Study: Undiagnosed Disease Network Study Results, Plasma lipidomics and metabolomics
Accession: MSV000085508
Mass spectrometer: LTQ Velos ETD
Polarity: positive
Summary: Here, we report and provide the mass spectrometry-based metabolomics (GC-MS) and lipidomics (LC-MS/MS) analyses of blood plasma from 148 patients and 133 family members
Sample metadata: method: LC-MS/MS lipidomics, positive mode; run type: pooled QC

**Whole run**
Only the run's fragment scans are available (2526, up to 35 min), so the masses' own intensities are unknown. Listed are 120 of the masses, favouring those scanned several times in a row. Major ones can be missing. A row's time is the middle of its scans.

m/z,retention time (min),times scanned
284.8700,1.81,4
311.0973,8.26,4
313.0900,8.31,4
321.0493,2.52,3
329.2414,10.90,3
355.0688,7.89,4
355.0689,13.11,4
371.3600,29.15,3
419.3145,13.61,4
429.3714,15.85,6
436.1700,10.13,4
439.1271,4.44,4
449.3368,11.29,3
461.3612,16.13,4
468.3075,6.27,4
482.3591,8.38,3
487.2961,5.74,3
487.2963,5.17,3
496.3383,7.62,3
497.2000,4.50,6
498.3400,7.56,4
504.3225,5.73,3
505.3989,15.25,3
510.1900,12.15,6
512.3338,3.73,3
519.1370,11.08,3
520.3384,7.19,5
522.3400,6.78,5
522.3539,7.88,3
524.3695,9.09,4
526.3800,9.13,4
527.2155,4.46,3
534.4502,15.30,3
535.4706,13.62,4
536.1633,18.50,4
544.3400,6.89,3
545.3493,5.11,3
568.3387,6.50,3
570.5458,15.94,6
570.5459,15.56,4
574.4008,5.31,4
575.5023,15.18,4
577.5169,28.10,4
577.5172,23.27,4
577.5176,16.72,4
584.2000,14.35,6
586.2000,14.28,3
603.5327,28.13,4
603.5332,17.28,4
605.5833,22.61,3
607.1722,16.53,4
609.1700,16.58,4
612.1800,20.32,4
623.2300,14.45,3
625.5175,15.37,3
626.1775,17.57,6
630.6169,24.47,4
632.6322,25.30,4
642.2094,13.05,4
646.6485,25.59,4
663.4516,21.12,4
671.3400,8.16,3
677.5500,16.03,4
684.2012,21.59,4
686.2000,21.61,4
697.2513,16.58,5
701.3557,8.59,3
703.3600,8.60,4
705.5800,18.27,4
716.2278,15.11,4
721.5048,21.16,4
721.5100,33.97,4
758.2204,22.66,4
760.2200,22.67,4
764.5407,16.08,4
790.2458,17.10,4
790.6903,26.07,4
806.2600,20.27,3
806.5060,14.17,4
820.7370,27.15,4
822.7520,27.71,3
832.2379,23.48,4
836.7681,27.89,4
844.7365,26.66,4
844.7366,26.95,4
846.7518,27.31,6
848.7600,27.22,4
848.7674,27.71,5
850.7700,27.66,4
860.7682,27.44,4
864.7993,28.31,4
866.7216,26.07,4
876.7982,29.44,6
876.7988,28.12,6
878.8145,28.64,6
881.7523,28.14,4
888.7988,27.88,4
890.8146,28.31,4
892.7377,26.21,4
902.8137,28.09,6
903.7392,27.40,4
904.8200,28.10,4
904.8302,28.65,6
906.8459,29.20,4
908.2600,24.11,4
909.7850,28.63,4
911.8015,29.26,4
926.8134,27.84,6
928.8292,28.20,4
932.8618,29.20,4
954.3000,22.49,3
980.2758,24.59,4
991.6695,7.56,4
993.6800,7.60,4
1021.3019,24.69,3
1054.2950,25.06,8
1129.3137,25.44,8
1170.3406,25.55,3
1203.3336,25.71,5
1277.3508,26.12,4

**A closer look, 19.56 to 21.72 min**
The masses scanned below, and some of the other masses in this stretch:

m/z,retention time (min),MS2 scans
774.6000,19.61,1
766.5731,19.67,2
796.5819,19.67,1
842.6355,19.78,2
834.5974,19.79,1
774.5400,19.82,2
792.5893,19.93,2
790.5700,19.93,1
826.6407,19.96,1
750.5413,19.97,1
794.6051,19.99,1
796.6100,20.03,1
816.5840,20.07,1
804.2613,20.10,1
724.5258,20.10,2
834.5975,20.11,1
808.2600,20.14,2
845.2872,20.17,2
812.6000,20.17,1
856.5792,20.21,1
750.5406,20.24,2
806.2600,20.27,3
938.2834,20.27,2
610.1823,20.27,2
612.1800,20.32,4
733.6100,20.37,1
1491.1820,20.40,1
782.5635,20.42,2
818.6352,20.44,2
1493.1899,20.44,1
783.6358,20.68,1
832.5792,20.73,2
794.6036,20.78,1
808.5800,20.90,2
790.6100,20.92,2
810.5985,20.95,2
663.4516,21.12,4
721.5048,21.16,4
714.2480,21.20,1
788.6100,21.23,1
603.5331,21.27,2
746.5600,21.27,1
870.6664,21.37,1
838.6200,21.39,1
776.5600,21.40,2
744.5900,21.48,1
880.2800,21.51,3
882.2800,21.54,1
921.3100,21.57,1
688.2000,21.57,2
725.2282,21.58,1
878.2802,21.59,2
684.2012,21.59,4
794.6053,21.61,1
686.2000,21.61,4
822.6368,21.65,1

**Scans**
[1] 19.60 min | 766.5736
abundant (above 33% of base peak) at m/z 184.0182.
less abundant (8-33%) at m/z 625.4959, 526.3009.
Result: Best ion formula, uncertain: C44H81NO7P+. A better scan would help confirm this. Some main peaks are unassigned, so the spectrum may be mixed.

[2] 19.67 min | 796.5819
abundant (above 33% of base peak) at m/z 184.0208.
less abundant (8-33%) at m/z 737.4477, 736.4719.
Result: Best ion formula, uncertain: C45H83NO8P+.

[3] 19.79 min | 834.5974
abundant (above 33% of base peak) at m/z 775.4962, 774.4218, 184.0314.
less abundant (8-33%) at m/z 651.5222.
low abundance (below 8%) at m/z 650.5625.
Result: Best ion formula, uncertain: C48H85NO8P+. A better scan would help confirm this. Some main peaks are unassigned, so the spectrum may be mixed.

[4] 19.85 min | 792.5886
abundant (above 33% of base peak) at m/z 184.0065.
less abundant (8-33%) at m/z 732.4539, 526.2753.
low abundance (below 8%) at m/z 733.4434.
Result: Best ion formula, uncertain: C46H83NO7P+. Class: Glycerophospholipids. A better scan would help confirm this.

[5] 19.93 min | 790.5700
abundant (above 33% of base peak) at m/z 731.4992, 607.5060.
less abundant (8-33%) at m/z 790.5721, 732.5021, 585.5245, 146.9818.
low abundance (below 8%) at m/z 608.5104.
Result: Likely formula C44H82NO7P ([M+Na]+, ion C44H82NNaO7P+). Class: Glycerophospholipids.
Fragment ions:
790.5721 = C44H82NNaO7P+ precursor
731.4992 = C41H73NaO7P+ loss of C3H9N
585.5245 = C39H69O3+
146.9818 = C2H5NaO4P+

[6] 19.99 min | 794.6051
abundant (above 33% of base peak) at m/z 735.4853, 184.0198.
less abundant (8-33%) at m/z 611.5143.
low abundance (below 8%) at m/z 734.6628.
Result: Best ion formula, uncertain: C46H85NO7P+. A better scan would help confirm this. Some main peaks are unassigned, so the spectrum may be mixed.

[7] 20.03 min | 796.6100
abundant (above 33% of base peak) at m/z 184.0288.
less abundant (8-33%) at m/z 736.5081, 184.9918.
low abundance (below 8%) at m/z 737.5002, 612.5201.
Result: Tentatively the lipid PC 38:3 (C46H86NO8P, [M+H-H2O]+). What was isolated is the M+2 isotope of that ion.

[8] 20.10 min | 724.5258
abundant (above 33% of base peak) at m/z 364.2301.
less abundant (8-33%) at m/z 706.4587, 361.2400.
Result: Tentatively the lipid PE 36:3 (C41H76NO8P, [M+H-H2O]+). A better scan would help confirm this.
Fragment ions:
361.2400 = C25H31NO+•

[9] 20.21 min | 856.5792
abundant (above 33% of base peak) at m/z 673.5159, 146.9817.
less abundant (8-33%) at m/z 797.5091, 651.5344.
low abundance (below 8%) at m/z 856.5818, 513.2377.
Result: Tentatively the lipid PC 40:6 (C48H84NO8P, [M+Na]+).
Fragment ions:
856.5818 = C48H84NNaO8P+ precursor
797.5091 = C45H75NaO8P+ loss of C3H9N
651.5344 = C43H71O4+
513.2377 = C27H39NaO6P+
146.9817 = C2H5NaO4P+

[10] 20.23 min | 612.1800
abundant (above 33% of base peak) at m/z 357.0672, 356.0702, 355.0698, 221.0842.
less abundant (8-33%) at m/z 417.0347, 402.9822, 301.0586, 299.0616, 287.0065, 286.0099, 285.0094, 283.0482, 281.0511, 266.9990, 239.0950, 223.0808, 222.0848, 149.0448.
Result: Low-mass fragments fit 149.0448 C5H9O5+.

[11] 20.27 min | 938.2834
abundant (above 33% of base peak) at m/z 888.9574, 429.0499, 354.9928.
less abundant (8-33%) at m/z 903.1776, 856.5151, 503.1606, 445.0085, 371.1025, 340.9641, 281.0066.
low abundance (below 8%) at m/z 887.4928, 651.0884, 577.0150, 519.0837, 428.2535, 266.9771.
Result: Likely siloxane background ion. A better scan would help confirm this.

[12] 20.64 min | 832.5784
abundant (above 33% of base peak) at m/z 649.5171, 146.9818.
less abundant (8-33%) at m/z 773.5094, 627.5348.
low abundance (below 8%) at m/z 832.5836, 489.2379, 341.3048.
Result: Tentatively the lipid PC 38:4 (C46H84NO8P, [M+Na]+).
Fragment ions:
832.5836 = C46H84NNaO8P+ precursor
773.5094 = C43H75NaO8P+ loss of C3H9N
627.5348 = C41H71O4+
489.2379 = C25H39NaO6P+
341.3048 = C21H41O3+
146.9818 = C2H5NaO4P+

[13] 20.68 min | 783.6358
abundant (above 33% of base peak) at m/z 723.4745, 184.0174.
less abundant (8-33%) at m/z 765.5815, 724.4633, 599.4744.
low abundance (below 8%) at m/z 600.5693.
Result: Probably SM 40:3;O2, C45H87N2O6P, as [M+H]+. A better scan would help confirm this.
Fragment ions:
600.5693 = C40H74NO2+

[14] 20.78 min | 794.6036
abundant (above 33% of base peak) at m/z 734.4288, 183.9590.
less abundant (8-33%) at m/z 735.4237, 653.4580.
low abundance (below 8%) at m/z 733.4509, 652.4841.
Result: Best ion formula, uncertain: C46H85NO7P+. A better scan would help confirm this. Some main peaks are unassigned, so the spectrum may be mixed.

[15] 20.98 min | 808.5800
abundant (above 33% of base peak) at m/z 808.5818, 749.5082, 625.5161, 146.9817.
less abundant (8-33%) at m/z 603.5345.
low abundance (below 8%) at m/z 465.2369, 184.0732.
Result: Best ion formula, uncertain: C44H84NNaO8P+.
Fragment ions:
808.5818 = C44H84NNaO8P+ precursor
749.5082 = C41H75NaO8P+ loss of C3H9N
603.5345 = C39H71O4+
146.9817 = C2H5NaO4P+

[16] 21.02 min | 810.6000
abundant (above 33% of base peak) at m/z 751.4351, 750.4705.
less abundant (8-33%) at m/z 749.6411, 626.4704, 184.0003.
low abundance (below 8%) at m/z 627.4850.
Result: Ion formula C46H85NO8P+; adduct and structure open. A better scan would help confirm this. Some main peaks are unassigned, so the spectrum may be mixed.

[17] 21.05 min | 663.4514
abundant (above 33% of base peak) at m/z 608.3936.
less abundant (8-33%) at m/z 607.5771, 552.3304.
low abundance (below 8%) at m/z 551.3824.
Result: Ion formula C42H64O4P+; adduct and structure open. A better scan would help confirm this.

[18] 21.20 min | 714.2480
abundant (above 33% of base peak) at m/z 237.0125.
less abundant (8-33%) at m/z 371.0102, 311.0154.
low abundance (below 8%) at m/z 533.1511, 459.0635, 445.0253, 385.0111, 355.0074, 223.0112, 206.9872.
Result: Tentative formulas, best first: C30H46NNaO15P+, score 0.16.

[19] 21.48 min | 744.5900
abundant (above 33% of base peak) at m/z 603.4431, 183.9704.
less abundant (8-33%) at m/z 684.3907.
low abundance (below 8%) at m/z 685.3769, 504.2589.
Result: Best ion formula, uncertain: C42H83NO7P+. A better scan would help confirm this.

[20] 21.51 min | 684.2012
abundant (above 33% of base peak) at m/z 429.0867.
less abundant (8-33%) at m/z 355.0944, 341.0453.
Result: Likely siloxane background ion.

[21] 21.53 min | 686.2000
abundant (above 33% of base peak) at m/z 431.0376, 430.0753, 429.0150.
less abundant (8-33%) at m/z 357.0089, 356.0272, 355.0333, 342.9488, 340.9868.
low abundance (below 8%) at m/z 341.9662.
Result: Likely siloxane background ion. A better scan would help confirm this.

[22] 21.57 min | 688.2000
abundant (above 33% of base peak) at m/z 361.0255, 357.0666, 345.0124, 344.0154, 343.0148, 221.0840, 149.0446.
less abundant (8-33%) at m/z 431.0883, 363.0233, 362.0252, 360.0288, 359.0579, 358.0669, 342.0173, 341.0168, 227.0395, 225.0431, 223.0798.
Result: Low-mass fragments fit 149.0446 C5H9O5+.

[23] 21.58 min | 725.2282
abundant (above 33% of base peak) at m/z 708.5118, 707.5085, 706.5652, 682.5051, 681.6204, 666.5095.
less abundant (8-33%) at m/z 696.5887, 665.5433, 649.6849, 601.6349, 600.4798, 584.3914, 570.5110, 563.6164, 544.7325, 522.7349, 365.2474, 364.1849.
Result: Best ion formula, uncertain: C33H41O18+. A better scan would help confirm this. Some main peaks are unassigned, so the spectrum may be mixed.

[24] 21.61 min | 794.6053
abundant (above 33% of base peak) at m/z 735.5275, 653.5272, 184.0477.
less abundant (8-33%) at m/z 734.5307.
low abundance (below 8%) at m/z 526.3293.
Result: Best ion formula, uncertain: C46H85NO7P+. A better scan would help confirm this.

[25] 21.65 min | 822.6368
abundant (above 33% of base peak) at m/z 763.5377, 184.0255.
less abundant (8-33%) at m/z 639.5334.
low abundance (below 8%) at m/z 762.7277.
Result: Best ion formula, uncertain: C48H89NO7P+. A better scan would help confirm this.

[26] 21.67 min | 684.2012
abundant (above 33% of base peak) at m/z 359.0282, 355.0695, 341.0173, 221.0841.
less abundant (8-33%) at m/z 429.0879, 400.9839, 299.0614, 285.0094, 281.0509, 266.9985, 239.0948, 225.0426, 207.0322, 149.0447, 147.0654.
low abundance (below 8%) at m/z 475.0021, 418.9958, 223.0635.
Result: Low-mass fragments fit 149.0447 C5H9O5+, 147.0654 C6H11O4+.

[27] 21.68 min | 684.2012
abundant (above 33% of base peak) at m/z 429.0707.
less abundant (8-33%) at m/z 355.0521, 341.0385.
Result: Likely siloxane background ion. A better scan would help confirm this.

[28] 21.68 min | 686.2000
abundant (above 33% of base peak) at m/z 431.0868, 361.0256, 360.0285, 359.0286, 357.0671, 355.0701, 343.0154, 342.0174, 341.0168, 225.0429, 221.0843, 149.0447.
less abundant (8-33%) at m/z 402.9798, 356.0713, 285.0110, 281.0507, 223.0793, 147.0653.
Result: Low-mass fragments fit 149.0447 C5H9O5+, 147.0653 C6H11O4+.

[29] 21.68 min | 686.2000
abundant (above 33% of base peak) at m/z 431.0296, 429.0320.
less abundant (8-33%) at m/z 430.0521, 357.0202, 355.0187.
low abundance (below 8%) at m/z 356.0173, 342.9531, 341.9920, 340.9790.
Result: Likely siloxane background ion. A better scan would help confirm this.

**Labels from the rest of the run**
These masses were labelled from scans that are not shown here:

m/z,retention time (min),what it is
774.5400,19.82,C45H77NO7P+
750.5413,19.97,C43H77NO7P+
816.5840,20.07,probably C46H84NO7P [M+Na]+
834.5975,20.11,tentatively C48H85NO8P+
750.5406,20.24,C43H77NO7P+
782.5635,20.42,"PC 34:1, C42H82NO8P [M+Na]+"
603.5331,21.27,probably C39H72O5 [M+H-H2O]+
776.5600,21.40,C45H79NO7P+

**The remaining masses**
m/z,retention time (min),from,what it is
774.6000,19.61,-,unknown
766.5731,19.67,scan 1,tentatively C44H81NO7P+ (the spectrum may be mixed)
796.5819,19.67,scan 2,tentatively C45H83NO8P+
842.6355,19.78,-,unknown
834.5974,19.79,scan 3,tentatively C48H85NO8P+ (the spectrum may be mixed)
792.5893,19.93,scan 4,tentatively C46H83NO7P+
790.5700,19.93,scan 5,probably C44H82NO7P [M+Na]+
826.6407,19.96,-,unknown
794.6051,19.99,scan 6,tentatively C46H85NO7P+ (the spectrum may be mixed)
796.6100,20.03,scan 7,perhaps an isotope peak of C46H85NO7P+
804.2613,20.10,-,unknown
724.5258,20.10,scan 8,"tentatively PE 36:3, C41H76NO8P [M+H-H2O]+"
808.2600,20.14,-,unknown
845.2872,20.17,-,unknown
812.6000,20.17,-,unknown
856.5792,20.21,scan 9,"tentatively PC 40:6, C48H84NO8P [M+Na]+"
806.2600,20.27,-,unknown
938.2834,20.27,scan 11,probably a siloxane background ion
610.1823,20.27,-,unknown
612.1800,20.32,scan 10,unknown
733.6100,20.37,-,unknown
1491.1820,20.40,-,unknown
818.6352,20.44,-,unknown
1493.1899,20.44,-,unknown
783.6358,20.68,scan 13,"likely SM 40:3;O2, C45H87N2O6P [M+H]+"
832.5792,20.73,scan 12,"tentatively PC 38:4, C46H84NO8P [M+Na]+"
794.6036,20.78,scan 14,tentatively C46H85NO7P+ (the spectrum may be mixed)
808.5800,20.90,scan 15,tentatively C44H84NNaO8P+
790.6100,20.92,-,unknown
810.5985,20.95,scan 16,probably C46H85NO8P+ (the spectrum may be mixed)
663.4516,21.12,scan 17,probably C42H64O4P+
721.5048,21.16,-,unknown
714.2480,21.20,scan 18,unknown
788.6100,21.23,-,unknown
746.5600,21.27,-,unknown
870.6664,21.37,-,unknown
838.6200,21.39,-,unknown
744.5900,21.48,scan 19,tentatively C42H83NO7P+
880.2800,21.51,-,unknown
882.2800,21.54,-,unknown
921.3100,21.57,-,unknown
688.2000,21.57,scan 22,unknown
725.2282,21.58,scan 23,tentatively C33H41O18+ (the spectrum may be mixed)
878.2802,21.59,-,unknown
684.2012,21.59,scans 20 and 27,probably a siloxane background ion
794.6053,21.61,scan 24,tentatively C46H85NO7P+
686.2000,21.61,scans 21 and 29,probably a siloxane background ion
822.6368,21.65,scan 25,tentatively C48H89NO7P+